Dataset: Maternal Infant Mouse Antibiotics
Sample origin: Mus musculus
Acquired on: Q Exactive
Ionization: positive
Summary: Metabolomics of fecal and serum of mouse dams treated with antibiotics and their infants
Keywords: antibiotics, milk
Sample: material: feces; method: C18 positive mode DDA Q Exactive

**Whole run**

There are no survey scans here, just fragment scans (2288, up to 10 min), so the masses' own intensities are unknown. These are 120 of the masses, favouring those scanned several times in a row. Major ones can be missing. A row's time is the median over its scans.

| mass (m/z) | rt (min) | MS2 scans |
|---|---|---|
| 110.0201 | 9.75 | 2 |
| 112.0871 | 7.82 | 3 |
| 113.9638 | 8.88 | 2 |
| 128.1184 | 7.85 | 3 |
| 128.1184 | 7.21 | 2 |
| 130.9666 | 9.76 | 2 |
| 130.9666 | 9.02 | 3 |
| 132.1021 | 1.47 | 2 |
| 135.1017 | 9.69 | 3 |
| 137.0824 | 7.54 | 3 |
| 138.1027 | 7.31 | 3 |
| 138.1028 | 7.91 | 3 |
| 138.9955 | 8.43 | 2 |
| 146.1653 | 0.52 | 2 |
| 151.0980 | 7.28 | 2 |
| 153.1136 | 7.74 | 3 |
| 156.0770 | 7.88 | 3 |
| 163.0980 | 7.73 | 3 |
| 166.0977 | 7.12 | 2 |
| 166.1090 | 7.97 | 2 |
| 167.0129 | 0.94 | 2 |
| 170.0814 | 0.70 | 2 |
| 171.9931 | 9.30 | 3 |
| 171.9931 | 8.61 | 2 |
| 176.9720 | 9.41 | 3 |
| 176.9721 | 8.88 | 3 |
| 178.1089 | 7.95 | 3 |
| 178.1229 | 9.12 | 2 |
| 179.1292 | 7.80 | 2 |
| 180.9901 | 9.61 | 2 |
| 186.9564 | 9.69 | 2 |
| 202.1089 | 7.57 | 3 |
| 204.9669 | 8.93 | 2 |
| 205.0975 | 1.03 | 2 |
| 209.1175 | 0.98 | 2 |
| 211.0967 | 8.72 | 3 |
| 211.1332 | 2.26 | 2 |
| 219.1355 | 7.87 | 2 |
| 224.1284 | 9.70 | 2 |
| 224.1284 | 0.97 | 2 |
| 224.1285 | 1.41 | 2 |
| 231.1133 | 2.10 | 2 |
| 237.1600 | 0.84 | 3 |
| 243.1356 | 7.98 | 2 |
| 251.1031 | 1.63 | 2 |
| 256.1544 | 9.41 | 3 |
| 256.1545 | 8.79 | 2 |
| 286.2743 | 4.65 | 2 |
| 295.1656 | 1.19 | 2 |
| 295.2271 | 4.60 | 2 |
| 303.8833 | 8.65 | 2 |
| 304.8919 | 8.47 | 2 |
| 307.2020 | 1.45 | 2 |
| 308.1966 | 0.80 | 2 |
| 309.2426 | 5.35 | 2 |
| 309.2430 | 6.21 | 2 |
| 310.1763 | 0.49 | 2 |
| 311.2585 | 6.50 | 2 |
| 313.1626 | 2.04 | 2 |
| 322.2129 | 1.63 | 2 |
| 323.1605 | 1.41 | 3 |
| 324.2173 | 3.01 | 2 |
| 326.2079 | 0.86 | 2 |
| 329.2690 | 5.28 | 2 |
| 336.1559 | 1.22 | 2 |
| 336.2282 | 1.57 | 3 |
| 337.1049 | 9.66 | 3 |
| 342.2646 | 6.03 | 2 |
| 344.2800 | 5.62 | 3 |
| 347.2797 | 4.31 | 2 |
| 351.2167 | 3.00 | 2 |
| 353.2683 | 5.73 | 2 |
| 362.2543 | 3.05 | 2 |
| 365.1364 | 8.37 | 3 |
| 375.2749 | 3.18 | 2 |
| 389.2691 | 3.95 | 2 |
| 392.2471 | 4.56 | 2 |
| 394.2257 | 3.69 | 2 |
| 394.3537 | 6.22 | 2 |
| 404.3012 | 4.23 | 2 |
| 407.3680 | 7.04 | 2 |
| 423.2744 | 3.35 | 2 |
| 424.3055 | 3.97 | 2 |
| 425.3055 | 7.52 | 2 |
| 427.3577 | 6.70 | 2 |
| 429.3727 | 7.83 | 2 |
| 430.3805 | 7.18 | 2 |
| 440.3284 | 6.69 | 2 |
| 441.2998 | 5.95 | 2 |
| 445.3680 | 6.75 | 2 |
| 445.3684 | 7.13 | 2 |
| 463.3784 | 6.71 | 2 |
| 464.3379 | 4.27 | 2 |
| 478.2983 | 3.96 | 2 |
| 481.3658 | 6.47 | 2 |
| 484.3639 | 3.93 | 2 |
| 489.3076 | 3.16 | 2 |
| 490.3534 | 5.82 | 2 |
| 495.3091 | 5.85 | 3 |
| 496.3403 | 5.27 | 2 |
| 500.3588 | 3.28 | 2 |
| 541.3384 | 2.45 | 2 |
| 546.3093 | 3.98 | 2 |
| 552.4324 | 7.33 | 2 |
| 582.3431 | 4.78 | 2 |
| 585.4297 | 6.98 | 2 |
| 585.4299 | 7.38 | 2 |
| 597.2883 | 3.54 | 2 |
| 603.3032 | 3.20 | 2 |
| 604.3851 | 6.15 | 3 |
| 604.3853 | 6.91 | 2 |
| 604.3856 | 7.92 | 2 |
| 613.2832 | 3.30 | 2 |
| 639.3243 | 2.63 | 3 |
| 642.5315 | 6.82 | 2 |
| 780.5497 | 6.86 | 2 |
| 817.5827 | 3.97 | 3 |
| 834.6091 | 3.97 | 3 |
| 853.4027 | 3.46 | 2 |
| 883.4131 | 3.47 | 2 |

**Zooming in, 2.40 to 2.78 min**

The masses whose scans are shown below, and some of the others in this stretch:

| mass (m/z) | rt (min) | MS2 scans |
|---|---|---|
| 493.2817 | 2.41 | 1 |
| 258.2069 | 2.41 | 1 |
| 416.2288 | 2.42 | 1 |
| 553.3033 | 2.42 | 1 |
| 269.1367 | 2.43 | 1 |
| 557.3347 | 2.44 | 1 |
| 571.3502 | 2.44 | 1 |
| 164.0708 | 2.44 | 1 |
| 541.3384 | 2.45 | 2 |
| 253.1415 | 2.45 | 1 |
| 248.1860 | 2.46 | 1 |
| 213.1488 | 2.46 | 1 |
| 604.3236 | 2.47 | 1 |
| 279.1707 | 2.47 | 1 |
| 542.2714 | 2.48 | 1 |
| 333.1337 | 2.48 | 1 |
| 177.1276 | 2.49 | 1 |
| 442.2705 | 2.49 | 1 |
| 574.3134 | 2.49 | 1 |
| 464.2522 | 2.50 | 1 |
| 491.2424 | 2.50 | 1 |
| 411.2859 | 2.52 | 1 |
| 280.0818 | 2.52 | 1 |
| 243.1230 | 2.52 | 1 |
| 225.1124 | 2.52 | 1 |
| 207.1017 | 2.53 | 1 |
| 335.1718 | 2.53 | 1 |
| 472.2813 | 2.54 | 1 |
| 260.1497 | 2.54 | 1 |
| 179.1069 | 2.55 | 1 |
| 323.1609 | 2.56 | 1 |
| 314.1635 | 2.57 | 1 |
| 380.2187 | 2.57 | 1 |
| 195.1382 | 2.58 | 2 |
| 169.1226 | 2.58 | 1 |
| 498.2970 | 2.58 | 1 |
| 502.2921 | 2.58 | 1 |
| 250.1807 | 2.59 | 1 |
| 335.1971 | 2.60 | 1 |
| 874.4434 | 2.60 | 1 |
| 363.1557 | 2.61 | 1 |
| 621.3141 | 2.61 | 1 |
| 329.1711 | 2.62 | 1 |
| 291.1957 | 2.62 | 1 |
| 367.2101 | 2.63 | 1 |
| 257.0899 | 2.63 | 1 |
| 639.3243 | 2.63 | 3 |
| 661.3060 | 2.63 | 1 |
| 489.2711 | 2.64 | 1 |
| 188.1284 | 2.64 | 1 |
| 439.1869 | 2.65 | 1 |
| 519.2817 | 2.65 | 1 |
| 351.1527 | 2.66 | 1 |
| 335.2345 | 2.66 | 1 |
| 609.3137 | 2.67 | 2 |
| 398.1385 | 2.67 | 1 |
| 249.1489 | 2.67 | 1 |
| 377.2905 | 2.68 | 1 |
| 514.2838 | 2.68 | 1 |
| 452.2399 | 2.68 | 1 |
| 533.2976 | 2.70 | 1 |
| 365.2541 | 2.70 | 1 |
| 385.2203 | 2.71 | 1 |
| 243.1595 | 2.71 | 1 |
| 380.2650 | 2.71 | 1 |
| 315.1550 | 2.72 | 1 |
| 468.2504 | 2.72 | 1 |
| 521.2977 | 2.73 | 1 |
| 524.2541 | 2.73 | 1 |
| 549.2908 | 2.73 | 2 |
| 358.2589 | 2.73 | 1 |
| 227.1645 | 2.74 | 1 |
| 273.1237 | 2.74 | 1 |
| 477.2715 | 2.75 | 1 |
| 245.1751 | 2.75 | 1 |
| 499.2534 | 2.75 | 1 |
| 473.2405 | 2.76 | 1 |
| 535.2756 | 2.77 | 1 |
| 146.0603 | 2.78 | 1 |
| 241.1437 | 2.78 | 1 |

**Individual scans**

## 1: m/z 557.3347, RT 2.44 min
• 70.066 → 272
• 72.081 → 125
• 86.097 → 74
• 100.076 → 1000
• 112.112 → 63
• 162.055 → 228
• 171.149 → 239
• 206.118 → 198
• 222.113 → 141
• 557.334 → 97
Best ion formula, uncertain: C30H45N4O6+. Confidence 0.78. Likely class: Phenols.
Fragment ions:
70.066 = C4H8N+
72.081 = C4H10N+
86.097 = C5H12N+
100.076 = C5H10NO+
112.112 = C7H14N+
162.055 = C9H8NO2+
171.149 = C9H19N2O+
206.118 = C12H16NO2+
222.113 = C12H16NO3+
557.334 = C30H45N4O6+ (precursor)

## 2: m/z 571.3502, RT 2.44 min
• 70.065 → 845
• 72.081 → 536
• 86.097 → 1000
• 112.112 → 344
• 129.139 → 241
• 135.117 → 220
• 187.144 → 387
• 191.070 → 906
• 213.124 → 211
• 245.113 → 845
Best ion formula, uncertain: C31H47N4O6+. A better scan would help confirm this. Confidence 0.76.
Fragment ions:
70.065 = C4H8N+
72.081 = C4H10N+
86.097 = C5H12N+
112.112 = C7H14N+
129.139 = C7H17N2+
187.144 = C9H19N2O2+
191.070 = C11H11O3+
213.124 = C10H17N2O3+
245.113 = C10H17N2O5+

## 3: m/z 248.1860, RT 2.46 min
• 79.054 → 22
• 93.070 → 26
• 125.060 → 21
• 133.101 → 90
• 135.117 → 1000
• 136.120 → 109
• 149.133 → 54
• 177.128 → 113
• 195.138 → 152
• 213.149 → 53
Ion C12H26NO4+, likely [M+NH4]+ of C12H22O4; structure open. Confidence 0.99.
Fragment ions:
149.133 = C11H17+
177.128 = C12H17O+
195.138 = C12H19O2+ (2 H2O + NH3 lost)
213.149 = C12H21O3+ (H2O + NH3 lost)

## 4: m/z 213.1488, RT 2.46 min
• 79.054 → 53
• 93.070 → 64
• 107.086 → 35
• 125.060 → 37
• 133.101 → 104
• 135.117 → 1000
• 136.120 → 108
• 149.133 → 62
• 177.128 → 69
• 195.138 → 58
Comes out with scan 3, and together they fit one molecule, C12H22O4, as [M+NH4]+ there and [M+H-H2O]+ here. So this ion is probably C12H21O3+.
Fragment ions:
79.054 = C6H7+
93.070 = C7H9+
149.133 = C11H17+ (CH2O2 + H2O lost)
177.128 = C12H17O+ (2 H2O lost)
195.138 = C12H19O2+ (H2O lost)

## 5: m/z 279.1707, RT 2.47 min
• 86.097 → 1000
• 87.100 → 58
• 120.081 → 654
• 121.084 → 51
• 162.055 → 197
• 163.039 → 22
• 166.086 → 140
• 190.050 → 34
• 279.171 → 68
C15H22N2O3, [M+H]+: H-Leu-Phe-OH or an isomer (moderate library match). CC(C)CC(N)C(=O)NC(Cc1ccccc1)C(=O)O. Class: Carboxylic acids and derivatives.
Fragment ions:
86.097 = C5H12N+
120.081 = C8H10N+
166.086 = C9H12NO2+
279.171 = C15H23N2O3+ (precursor)

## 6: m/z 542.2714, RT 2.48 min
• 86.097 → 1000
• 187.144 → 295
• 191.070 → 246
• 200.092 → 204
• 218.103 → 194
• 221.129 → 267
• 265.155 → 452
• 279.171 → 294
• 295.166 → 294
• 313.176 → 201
Ion C25H40N3O10+, likely [M+H]+ of C25H39N3O10; structure open. Confidence 0.92.
Candidates for C25H39N3O10 [M+H]+, with the chance of each:
CC(C)CC(NC(=O)C(NCC(=O)C(O)C(O)C(O)CO)C(C)O)C(=O)NC(Cc1ccccc1)C(=O)O (in silico) 0.16
CCC(C)C(NC(=O)C(NCC(=O)C(O)C(O)C(O)CO)C(C)O)C(=O)NC(Cc1ccccc1)C(=O)O (in silico) 0.03
none of these 0.81
Fragment ions:
86.097 = C5H12N+
187.144 = C9H19N2O2+
191.070 = C11H11O3+
200.092 = C9H14NO4+
218.103 = C9H16NO5+
221.129 = C12H17N2O2+
265.155 = C14H21N2O3+
279.171 = C15H23N2O3+
295.166 = C15H23N2O4+
313.176 = C15H25N2O5+

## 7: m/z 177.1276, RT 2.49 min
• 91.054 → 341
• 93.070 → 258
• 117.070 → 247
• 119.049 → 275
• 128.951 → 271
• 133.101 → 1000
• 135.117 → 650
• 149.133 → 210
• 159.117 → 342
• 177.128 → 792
Composition C12H17O+; not identified further. Confidence 1.00.
Fragment ions:
91.054 = C7H7+ (C5H10O lost)
93.070 = C7H9+ (C5H8O lost)
117.070 = C9H9+ (C3H8O lost)
119.049 = C8H7O+ (C4H10 lost)
149.133 = C11H17+ (CO lost)
159.117 = C12H15+ (H2O lost)
177.128 = C12H17O+ (precursor)

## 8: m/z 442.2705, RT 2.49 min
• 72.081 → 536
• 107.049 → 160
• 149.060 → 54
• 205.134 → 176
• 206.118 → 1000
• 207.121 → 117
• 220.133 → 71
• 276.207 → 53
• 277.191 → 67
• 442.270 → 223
Ion C25H36N3O4+, likely [M+H]+ of C25H35N3O4; structure open. Confidence 0.96. Likely class: Phenols.
Candidates for C25H35N3O4 [M+H]+, with the chance of each:
NCCCCN(CCCNC(=O)CCc1ccc(O)cc1)C(=O)CCc1ccc(O)cc1 (in silico) 0.17
O=C(CCc1ccc(O)cc1)NCCCCNCCCNC(=O)CCc1ccc(O)cc1 (in silico) 0.03
none of these 0.80
Fragment ions:
72.081 = C4H10N+
107.049 = C7H7O+
149.060 = C9H9O2+
205.134 = C12H17N2O+
206.118 = C12H16NO2+
220.133 = C13H18NO2+
276.207 = C16H26N3O+
277.191 = C16H25N2O2+
442.270 = C25H36N3O4+ (precursor)

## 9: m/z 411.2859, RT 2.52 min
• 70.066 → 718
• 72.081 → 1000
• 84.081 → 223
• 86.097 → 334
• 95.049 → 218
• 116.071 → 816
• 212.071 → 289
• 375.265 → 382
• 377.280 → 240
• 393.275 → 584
Ion C22H39N2O5+, likely [M+H]+ of C22H38N2O5; structure open. Confidence 0.80.
Fragment ions:
70.066 = C4H8N+
72.081 = C4H10N+
84.081 = C5H10N+
86.097 = C5H12N+
95.049 = C6H7O+
116.071 = C5H10NO2+
212.071 = C13H10NO2+
375.265 = C22H35N2O3+ (2 H2O lost)
393.275 = C22H37N2O4+ (H2O lost)

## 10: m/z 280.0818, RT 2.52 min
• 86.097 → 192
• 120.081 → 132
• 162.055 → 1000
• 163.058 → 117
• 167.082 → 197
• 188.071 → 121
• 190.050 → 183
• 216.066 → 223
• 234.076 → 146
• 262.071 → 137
Ion C13H14NO6+, likely [M+H]+ of C13H13NO6; structure open. Confidence 0.96.
Fragment ions:
120.081 = C8H10N+
162.055 = C9H8NO2+
188.071 = C11H10NO2+ (C2H4O4 lost)
190.050 = C10H8NO3+ (C3H6O3 lost)
216.066 = C12H10NO3+ (CH2O2 + H2O lost)
234.076 = C12H12NO4+ (CH2O2 lost)
262.071 = C13H12NO5+ (H2O lost)

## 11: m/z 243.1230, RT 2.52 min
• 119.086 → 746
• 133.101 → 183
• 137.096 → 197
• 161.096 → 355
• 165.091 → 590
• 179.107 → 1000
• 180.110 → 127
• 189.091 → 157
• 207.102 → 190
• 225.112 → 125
Composition C12H19O5+; not identified further. Confidence 1.00.
Fragment ions:
119.086 = C9H11+
137.096 = C9H13O+
161.096 = C11H13O+
165.091 = C10H13O2+ (C2H6O3 lost)
179.107 = C11H15O2+ (CH2O2 + H2O lost)
189.091 = C12H13O2+ (3 H2O lost)
207.102 = C12H15O3+ (2 H2O lost)
225.112 = C12H17O4+ (H2O lost)

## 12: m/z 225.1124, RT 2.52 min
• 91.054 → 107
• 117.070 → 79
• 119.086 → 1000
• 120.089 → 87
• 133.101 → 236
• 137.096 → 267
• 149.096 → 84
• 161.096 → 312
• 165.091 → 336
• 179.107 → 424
Composition C12H17O4+; not identified further. Confidence 1.00.
Fragment ions:
91.054 = C7H7+
117.070 = C9H9+
119.086 = C9H11+
137.096 = C9H13O+ (C3H4O3 lost)
149.096 = C10H13O+ (C2H4O3 lost)
161.096 = C11H13O+ (CH2O2 + H2O lost)
165.091 = C10H13O2+ (C2H4O2 lost)
179.107 = C11H15O2+ (CH2O2 lost)

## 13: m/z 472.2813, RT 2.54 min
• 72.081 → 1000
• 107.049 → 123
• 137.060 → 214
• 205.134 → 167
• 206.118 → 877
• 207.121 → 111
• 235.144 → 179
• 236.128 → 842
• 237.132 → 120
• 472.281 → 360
Ion C26H38N3O5+, likely [M+H]+ of C26H37N3O5; structure open. Confidence 0.94. Likely class: Phenols.
Candidates for C26H37N3O5 [M+H]+, with the chance of each:
COc1cc(CCC(=O)NCCCN(CCCCN)C(=O)CCc2ccc(O)cc2)ccc1O (in silico) 0.12
COc1cc(CCC(=O)N(CCCCN)CCCNC(=O)CCc2ccc(O)cc2)ccc1O (in silico) 0.05
none of these 0.83
Fragment ions:
72.081 = C4H10N+
107.049 = C7H7O+
137.060 = C8H9O2+
205.134 = C12H17N2O+
206.118 = C12H16NO2+
235.144 = C13H19N2O2+
236.128 = C13H18NO3+
472.281 = C26H38N3O5+ (precursor)

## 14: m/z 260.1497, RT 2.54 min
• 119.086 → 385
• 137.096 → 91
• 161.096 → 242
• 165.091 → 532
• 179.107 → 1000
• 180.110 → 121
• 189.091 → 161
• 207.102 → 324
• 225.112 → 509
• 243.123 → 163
Composition C12H22NO5+; not identified further. Confidence 1.00.
Fragment ions:
119.086 = C9H11+
137.096 = C9H13O+
161.096 = C11H13O+
165.091 = C10H13O2+
179.107 = C11H15O2+
189.091 = C12H13O2+
207.102 = C12H15O3+ (2 H2O + NH3 lost)
225.112 = C12H17O4+ (H2O + NH3 lost)
243.123 = C12H19O5+ (NH3 lost)

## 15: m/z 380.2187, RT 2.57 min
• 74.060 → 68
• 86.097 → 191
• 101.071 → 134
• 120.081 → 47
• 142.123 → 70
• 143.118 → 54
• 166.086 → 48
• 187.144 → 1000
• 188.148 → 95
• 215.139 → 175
Ion C19H30N3O5+, likely [M+H]+ of C19H29N3O5; structure open. Confidence 1.00. Likely class: Polypeptides.
Candidates for C19H29N3O5 [M+H]+, with the chance of each:
Thr-Ile-Phe, CCC(C)C(NC(=O)C(N)C(C)O)C(=O)NC(Cc1ccccc1)C(=O)O 0.44
Thr-Leu-Phe, CC(C)CC(NC(=O)C(N)C(C)O)C(=O)NC(Cc1ccccc1)C(=O)O 0.07
none of these 0.49
Fragment ions:
74.060 = C3H8NO+
86.097 = C5H12N+
101.071 = C4H9N2O+
120.081 = C8H10N+
142.123 = C8H16NO+
143.118 = C7H15N2O+
166.086 = C9H12NO2+
187.144 = C9H19N2O2+
215.139 = C10H19N2O3+

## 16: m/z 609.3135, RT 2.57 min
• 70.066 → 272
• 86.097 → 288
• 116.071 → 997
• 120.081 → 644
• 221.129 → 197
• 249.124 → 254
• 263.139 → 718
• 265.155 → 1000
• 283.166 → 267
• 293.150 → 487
Ion C29H45N4O10+, likely [M+H]+ of C29H44N4O10; structure open. Confidence 0.91. Likely class: Carboxylic acids and derivatives.
Fragment ions:
70.066 = C4H8N+
86.097 = C5H12N+
116.071 = C5H10NO2+
120.081 = C8H10N+
221.129 = C12H17N2O2+
249.124 = C13H17N2O3+
263.139 = C14H19N2O3+
265.155 = C14H21N2O3+
283.166 = C14H23N2O4+
293.150 = C15H21N2O4+

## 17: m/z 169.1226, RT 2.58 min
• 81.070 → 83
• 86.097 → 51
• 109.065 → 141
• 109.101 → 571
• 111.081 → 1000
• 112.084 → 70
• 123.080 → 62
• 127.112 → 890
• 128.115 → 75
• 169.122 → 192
Composition C10H17O2+; not identified further. Confidence 1.00.
Fragment ions:
81.070 = C6H9+ (C4H8O2 lost)
109.065 = C7H9O+ (C3H8O lost)
109.101 = C8H13+ (C2H4O2 lost)
111.081 = C7H11O+ (C3H6O lost)
123.080 = C8H11O+ (C2H6O lost)
127.112 = C8H15O+ (C2H2O lost)
169.122 = C10H17O2+ (precursor)

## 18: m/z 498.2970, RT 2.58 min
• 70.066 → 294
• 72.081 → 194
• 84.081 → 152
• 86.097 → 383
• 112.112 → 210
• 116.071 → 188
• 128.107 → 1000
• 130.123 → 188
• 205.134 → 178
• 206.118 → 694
Tentative formulas, best first: C28H40N3O5+ 0.57. Assuming C28H40N3O5+: fragment formulas: 206.118 C12H16NO2+, 205.134 C12H17N2O+, 130.123 C7H16NO+, 128.107 C7H14NO+, 116.071 C5H10NO2+, 112.112 C7H14N+, 86.097 C5H12N+, 84.081 C5H10N+, 72.081 C4H10N+, 70.066 C4H8N+. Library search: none.

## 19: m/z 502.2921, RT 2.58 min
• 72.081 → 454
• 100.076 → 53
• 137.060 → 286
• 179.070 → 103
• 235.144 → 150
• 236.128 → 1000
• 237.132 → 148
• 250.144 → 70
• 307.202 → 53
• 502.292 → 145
Ion C27H40N3O6+, likely [M+H]+ of C27H39N3O6; structure open. Confidence 0.97. Likely class: Phenols.
Candidates for C27H39N3O6 [M+H]+, with the chance of each:
COc1cc(CCC(=O)NCCCCNCCCNC(=O)CCc2ccc(O)c(OC)c2)ccc1O (in silico) 0.16
COc1ccc(CCC(=O)NCCCCNCCCNC(=O)CCc2ccc(OC)c(O)c2)cc1O (in silico) 0.03
none of these 0.81
Fragment ions:
72.081 = C4H10N+
100.076 = C5H10NO+
137.060 = C8H9O2+
179.070 = C10H11O3+
235.144 = C13H19N2O2+
236.128 = C13H18NO3+
250.144 = C14H20NO3+
307.202 = C17H27N2O3+
502.292 = C27H40N3O6+ (precursor)

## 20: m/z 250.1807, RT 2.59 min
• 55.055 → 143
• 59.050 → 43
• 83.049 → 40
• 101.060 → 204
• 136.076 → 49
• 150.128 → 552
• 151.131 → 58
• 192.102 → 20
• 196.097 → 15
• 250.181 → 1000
Composition C15H24NO2+; not identified further. Confidence 1.00.
Fragment ions:
55.055 = C4H7+
59.050 = C3H7O+
83.049 = C5H7O+
101.060 = C5H9O2+
136.076 = C8H10NO+
150.128 = C10H16N+
250.181 = C15H24NO2+ (precursor)

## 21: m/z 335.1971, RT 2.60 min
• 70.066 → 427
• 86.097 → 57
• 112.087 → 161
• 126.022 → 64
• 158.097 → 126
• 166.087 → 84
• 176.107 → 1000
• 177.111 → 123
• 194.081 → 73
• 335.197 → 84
By mass alone: 166.087 C9H12NO2+, 158.097 C11H12N+, 112.087 C5H10N3+, 86.097 C5H12N+, 70.066 C4H8N+. Often a marker: 70.066 (proline immonium); isomers are possible. Tentative formulas, best first: C18H27N2O4+ 0.20. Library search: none.

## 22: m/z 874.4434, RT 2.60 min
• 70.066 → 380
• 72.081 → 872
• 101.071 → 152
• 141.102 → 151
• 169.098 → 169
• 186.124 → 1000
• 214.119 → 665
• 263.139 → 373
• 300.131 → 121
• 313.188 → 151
Best ion formula, uncertain: C39H60N11O12+. Confidence 0.69.
Fragment ions:
70.066 = C4H8N+
72.081 = C4H10N+
101.071 = C4H9N2O+
141.102 = C7H13N2O+
169.098 = C8H13N2O2+
186.124 = C8H16N3O2+
214.119 = C9H16N3O3+
263.139 = C14H19N2O3+

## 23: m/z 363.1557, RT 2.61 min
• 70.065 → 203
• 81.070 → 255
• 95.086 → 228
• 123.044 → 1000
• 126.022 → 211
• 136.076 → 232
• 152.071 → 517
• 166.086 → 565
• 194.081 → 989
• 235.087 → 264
C18H23N2O6+ fits the precursor's mass; [M+H]+ of C18H22N2O6. Structure not assigned.
Fragment ions:
70.065 = C4H8N+
81.070 = C6H9+
95.086 = C7H11+
123.044 = C7H7O2+
136.076 = C8H10NO+
152.071 = C8H10NO2+
166.086 = C9H12NO2+
194.081 = C10H12NO3+
235.087 = C15H11N2O+

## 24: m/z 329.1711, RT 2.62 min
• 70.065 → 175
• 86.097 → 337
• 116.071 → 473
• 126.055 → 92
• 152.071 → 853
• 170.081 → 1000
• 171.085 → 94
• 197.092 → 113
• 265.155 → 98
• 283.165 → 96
Ion C15H25N2O6+, likely [M+H]+ of C15H24N2O6; structure open. Confidence 0.87. Likely class: Carboxylic acids and derivatives.
Fragment ions:
70.065 = C4H8N+
86.097 = C5H12N+
116.071 = C5H10NO2+
126.055 = C6H8NO2+
152.071 = C8H10NO2+
170.081 = C8H12NO3+
197.092 = C9H13N2O3+
265.155 = C14H21N2O3+ (CH2O2 + H2O lost)
283.165 = C14H23N2O4+ (CH2O2 lost)

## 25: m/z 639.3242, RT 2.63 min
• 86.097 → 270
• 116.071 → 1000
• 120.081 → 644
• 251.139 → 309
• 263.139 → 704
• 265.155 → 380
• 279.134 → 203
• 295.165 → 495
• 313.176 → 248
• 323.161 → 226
Ion C30H47N4O11+, likely [M+H]+ of C30H46N4O11; structure open. Confidence 0.96. Likely class: Carboxylic acids and derivatives.
Candidates for C30H46N4O11 [M+H]+, with the chance of each:
CC(C)CC(NC(=O)C(NCC(=O)C(O)C(O)C(O)CO)C(C)O)C(=O)NC(Cc1ccccc1)C(=O)N1CCCC1C(=O)O (in silico) 0.18
none of these 0.82
Fragment ions:
86.097 = C5H12N+
116.071 = C5H10NO2+
120.081 = C8H10N+
251.139 = C13H19N2O3+
263.139 = C14H19N2O3+
265.155 = C14H21N2O3+
279.134 = C14H19N2O4+
295.165 = C15H23N2O4+
313.176 = C15H25N2O5+
323.161 = C16H23N2O5+

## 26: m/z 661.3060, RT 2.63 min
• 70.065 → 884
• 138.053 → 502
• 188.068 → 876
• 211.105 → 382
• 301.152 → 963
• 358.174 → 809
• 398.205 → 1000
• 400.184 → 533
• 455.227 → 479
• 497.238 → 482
Comes out with scan 25, and the two masses fit one molecule, C30H46N4O11, as [M+H]+ there and [M+Na]+ here. The ion is then C30H46N4NaO11+.
Candidates for C30H46N4O11 [M+Na]+, with the chance of each:
CC(C)CC(NC(=O)C(NCC(=O)C(O)C(O)C(O)CO)C(C)O)C(=O)NC(Cc1ccccc1)C(=O)N1CCCC1C(=O)O (in silico) 0.15
none of these 0.85
Fragment ions:
70.065 = C4H8N+
138.053 = C5H9NNaO2+
188.068 = C9H11NNaO2+
211.105 = C8H16N2NaO3+
301.152 = C15H22N2NaO3+
358.174 = C17H25N3NaO4+
398.205 = C20H29N3NaO4+
400.184 = C19H27N3NaO5+

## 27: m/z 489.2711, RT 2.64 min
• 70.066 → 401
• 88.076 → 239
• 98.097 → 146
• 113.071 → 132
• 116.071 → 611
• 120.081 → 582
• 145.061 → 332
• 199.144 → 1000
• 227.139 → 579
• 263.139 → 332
Best ion formula, uncertain: C25H37N4O6+. Confidence 0.64.
Fragment ions:
70.066 = C4H8N+
88.076 = C4H10NO+
98.097 = C6H12N+
113.071 = C5H9N2O+
116.071 = C5H10NO2+
120.081 = C8H10N+
145.061 = C5H9N2O3+
199.144 = C10H19N2O2+
227.139 = C11H19N2O3+
263.139 = C14H19N2O3+

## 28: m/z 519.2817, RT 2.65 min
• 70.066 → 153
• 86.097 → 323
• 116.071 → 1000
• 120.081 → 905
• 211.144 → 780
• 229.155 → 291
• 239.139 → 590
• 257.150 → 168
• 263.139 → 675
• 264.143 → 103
Ion C26H39N4O7+, likely [M+H]+ of C26H38N4O7; structure open. Confidence 0.95. Likely class: Carboxylic acids and derivatives.
Fragment ions:
70.066 = C4H8N+
86.097 = C5H12N+
116.071 = C5H10NO2+
120.081 = C8H10N+
211.144 = C11H19N2O2+
229.155 = C11H21N2O3+
239.139 = C12H19N2O3+
257.150 = C12H21N2O4+
263.139 = C14H19N2O3+

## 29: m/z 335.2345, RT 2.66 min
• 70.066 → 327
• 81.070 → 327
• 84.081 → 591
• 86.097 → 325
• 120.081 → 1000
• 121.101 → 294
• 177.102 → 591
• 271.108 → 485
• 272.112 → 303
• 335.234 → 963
Best ion formula, uncertain: C19H31N2O3+. Confidence 0.60.
Fragment ions:
70.066 = C4H8N+
81.070 = C6H9+
84.081 = C5H10N+
86.097 = C5H12N+
120.081 = C8H10N+
177.102 = C10H13N2O+
335.234 = C19H31N2O3+ (precursor)

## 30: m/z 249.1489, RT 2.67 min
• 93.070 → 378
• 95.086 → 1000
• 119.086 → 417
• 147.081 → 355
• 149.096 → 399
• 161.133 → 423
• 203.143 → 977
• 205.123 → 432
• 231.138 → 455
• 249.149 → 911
Composition C15H21O3+; not identified further. Confidence 1.00.
Fragment ions:
93.070 = C7H9+
95.086 = C7H11+
119.086 = C9H11+
147.081 = C10H11O+
149.096 = C10H13O+
161.133 = C12H17+ (C3H4O3 lost)
203.143 = C14H19O+ (CH2O2 lost)
205.123 = C13H17O2+ (C2H4O lost)
231.138 = C15H19O2+ (H2O lost)
249.149 = C15H21O3+ (precursor)

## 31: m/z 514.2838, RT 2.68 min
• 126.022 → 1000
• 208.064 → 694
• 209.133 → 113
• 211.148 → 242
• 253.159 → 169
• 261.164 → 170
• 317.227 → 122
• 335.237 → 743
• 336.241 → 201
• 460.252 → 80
Composition C26H44NO7S+; not identified further. Confidence 1.00. Likely class: Steroids and steroid derivatives.
Fragment ions:
126.022 = C2H8NO3S+
208.064 = C7H14NO4S+
209.133 = C16H17+
211.148 = C16H19+
253.159 = C18H21O+
261.164 = C20H21+
317.227 = C24H29+
335.237 = C24H31O+
460.252 = C26H38NO4S+ (3 H2O lost)

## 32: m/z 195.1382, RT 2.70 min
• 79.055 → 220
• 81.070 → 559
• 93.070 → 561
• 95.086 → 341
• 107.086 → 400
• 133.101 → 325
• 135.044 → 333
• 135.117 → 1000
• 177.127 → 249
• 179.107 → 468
Composition C12H19O2+; not identified further. Confidence 1.00.
Fragment ions:
79.055 = C6H7+
81.070 = C6H9+
93.070 = C7H9+
95.086 = C7H11+
107.086 = C8H11+ (C4H8O2 lost)
177.127 = C12H17O+ (H2O lost)
179.107 = C11H15O2+ (CH4 lost)

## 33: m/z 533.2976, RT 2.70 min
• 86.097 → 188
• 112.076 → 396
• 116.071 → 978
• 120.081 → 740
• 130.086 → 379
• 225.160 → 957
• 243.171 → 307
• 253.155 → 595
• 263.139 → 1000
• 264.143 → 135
Ion C27H41N4O7+, likely [M+H]+ of C27H40N4O7; structure open. Confidence 0.94.
Fragment ions:
86.097 = C5H12N+
112.076 = C6H10NO+
116.071 = C5H10NO2+
120.081 = C8H10N+
130.086 = C6H12NO2+
225.160 = C12H21N2O2+
243.171 = C12H23N2O3+
253.155 = C13H21N2O3+
263.139 = C14H19N2O3+

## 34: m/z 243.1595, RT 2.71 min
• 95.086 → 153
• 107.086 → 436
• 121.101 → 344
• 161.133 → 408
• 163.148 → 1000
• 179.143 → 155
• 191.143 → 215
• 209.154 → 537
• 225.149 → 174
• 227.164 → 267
Ion C13H23O4+, likely [M+H]+ of C13H22O4; structure open. Confidence 0.88.
Fragment ions:
95.086 = C7H11+
107.086 = C8H11+
161.133 = C12H17+
163.148 = C12H19+ (CH4O4 lost)
179.143 = C12H19O+ (CH2O2 + H2O lost)
225.149 = C13H21O3+ (H2O lost)

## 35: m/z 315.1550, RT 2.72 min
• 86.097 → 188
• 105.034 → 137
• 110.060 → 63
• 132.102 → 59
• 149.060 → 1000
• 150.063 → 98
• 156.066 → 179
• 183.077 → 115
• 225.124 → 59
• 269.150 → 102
Best ion formula, uncertain: C14H23N2O6+. Confidence 0.70.
Fragment ions:
86.097 = C5H12N+
105.034 = C7H5O+
110.060 = C6H8NO+
132.102 = C6H14NO2+
149.060 = C9H9O2+
156.066 = C7H10NO3+
183.077 = C8H11N2O3+
225.124 = C11H17N2O3+ (C3H6O3 lost)
269.150 = C13H21N2O4+ (CH2O2 lost)

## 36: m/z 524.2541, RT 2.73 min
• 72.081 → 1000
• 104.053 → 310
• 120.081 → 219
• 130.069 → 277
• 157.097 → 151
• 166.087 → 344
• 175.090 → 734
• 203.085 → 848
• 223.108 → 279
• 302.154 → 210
By mass alone: 166.087 C9H12NO2+, 157.097 C7H13N2O2+, 120.081 C8H10N+, 72.081 C4H10N+. Often a marker: 120.081 (phenylalanine immonium); isomers are possible. Tentative formulas, best first: C24H38N5O6S+ 0.20. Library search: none.

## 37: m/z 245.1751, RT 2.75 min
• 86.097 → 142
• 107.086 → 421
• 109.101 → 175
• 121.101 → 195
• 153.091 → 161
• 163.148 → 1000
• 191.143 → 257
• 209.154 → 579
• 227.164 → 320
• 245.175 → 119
Losses from the precursor: H2O to 227.164, 2 H2O to 209.154, 3 H2O to 191.143. By mass alone: 109.101 C8H13+, 86.097 C5H12N+. No formula scored well. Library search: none.

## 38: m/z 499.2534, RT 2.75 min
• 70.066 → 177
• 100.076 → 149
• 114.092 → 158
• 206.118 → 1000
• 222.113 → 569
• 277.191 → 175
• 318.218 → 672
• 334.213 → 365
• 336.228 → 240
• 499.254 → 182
Ion C24H36N4NaO6+, likely [M+Na]+ of C24H36N4O6; structure open. A better scan would help confirm this. Confidence 0.90.
Candidates for C24H36N4O6 [M+Na]+, with the chance of each:
CCC(C)C(N)C(=O)NC(C(=O)NC(Cc1ccccc1)C(=O)N1CCCC1C(=O)O)C(C)O (in silico) 0.08
CCC(C)C(NC(=O)C(N)C(C)O)C(=O)NC(Cc1ccccc1)C(=O)N1CCCC1C(=O)O (in silico) 0.03
none of these 0.89
Fragment ions:
70.066 = C4H8N+
100.076 = C5H10NO+
114.092 = C6H12NO+
206.118 = C12H16NO2+
222.113 = C12H16NO3+
277.191 = C16H25N2O2+
318.218 = C18H28N3O2+
334.213 = C18H28N3O3+
336.228 = C18H30N3O3+
499.254 = C24H36N4NaO6+ (precursor)

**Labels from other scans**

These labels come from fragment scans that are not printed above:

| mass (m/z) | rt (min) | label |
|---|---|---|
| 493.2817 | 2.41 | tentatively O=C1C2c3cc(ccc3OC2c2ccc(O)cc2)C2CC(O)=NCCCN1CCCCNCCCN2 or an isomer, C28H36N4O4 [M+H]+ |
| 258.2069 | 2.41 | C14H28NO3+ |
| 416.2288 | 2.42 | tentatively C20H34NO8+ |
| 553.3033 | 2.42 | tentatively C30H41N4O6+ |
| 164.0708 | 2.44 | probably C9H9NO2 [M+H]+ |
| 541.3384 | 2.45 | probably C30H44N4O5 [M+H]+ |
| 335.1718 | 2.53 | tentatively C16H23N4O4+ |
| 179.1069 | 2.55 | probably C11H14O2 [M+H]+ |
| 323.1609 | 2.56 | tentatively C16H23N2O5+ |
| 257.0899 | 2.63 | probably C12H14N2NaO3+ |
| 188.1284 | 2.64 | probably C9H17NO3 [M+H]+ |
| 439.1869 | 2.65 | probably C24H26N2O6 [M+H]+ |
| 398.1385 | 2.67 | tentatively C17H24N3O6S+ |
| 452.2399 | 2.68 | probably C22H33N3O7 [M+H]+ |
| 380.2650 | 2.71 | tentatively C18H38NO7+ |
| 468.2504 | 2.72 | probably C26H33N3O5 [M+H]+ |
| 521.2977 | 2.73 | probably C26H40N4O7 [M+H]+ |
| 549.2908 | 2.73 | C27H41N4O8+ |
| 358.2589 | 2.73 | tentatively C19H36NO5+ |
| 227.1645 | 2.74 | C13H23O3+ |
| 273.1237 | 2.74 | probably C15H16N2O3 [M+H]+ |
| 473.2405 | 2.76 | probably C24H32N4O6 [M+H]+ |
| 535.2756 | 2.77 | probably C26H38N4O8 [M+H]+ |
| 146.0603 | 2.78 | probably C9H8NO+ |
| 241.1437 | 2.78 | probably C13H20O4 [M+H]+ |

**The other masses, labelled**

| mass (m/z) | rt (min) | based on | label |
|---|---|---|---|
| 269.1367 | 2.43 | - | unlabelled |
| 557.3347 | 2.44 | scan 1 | tentatively C30H45N4O6+ |
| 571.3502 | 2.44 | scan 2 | tentatively C31H47N4O6+ |
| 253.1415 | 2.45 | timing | probably [M+Na]+ of the molecule that gives 248.1860 (C12H22O4) |
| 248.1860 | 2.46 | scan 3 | probably C12H22O4 [M+NH4]+ |
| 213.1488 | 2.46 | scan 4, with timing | probably [M+H-H2O]+ of the molecule that gives 248.1860 (C12H22O4) |
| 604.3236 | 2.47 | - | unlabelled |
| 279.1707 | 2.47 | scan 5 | tentatively H-Leu-Phe-OH or an isomer, C15H22N2O3 [M+H]+ |
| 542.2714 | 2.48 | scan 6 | probably C25H39N3O10 [M+H]+ |
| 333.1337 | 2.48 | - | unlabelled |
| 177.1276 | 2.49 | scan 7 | C12H17O+ |
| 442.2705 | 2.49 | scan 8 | probably C25H35N3O4 [M+H]+ |
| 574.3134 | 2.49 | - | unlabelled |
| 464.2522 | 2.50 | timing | probably [M+Na]+ of the molecule that gives 442.2705 (C25H35N3O4) |
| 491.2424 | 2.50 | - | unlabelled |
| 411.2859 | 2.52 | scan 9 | probably C22H38N2O5 [M+H]+ |
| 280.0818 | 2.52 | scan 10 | probably C13H13NO6 [M+H]+ |
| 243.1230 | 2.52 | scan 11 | C12H19O5+ |
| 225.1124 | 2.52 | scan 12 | C12H17O4+ |
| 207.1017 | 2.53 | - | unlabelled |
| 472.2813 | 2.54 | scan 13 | probably C26H37N3O5 [M+H]+ |
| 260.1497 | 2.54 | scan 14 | C12H22NO5+ |
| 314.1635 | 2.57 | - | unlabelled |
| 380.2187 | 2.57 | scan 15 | probably C19H29N3O5 [M+H]+ |
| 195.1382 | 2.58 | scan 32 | C12H19O2+ |
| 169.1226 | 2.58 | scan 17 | C10H17O2+ |
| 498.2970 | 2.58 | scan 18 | unlabelled |
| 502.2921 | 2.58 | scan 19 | probably C27H39N3O6 [M+H]+ |
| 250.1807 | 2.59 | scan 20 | C15H24NO2+ |
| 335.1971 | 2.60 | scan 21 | unlabelled |
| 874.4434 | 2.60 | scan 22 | tentatively C39H60N11O12+ |
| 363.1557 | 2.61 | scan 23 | probably C18H22N2O6 [M+H]+ |
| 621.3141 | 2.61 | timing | probably [M+H-H2O]+ of the molecule that gives 639.3243 (C30H46N4O11) |
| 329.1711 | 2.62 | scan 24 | probably C15H24N2O6 [M+H]+ |
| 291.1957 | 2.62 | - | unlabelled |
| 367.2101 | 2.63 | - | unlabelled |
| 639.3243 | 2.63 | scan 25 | probably C30H46N4O11 [M+H]+ |
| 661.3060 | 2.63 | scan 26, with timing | probably [M+Na]+ of the molecule that gives 639.3243 (C30H46N4O11) |
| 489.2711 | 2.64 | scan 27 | tentatively C25H37N4O6+ |
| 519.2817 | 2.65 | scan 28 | probably C26H38N4O7 [M+H]+ |
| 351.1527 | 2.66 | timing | probably [M+Na]+ of the molecule that gives 329.1711 (C15H24N2O6) |
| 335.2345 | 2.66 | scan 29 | tentatively C19H31N2O3+ |
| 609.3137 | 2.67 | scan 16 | probably C29H44N4O10 [M+H]+ |
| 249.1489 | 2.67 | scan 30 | C15H21O3+ |
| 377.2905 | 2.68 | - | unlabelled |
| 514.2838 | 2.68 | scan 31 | C26H44NO7S+ |
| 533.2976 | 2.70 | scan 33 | probably C27H40N4O7 [M+H]+ |
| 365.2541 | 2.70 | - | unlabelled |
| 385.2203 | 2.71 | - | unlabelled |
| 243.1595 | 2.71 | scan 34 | probably C13H22O4 [M+H]+ |
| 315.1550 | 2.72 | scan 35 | tentatively C14H23N2O6+ |
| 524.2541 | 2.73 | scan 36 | unlabelled |
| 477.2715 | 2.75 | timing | probably [M+H]+ of the molecule that gives 499.2534 (C24H36N4O6) |
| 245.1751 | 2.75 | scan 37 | unlabelled |
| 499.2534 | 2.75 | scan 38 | probably C24H36N4O6 [M+Na]+ |

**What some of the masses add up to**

- At 2.46 min, 3 masses probably come from one molecule, C12H22O4: 248.1860 [M+NH4]+, 253.1415 [M+Na]+ and 213.1488 [M+H-H2O]+.
- At 2.49 min, 2 masses probably come from one molecule, C25H35N3O4: 442.2705 [M+H]+ and 464.2522 [M+Na]+.
- At 2.62 min, 2 masses probably come from one molecule, C15H24N2O6: 329.1711 [M+H]+ and 351.1527 [M+Na]+.
- At 2.63 min, 3 masses probably come from one molecule, C30H46N4O11: 639.3243 [M+H]+, 661.3060 [M+Na]+ and 621.3141 [M+H-H2O]+.
- At 2.75 min, 2 masses probably come from one molecule, C24H36N4O6: 499.2534 [M+Na]+ and 477.2715 [M+H]+.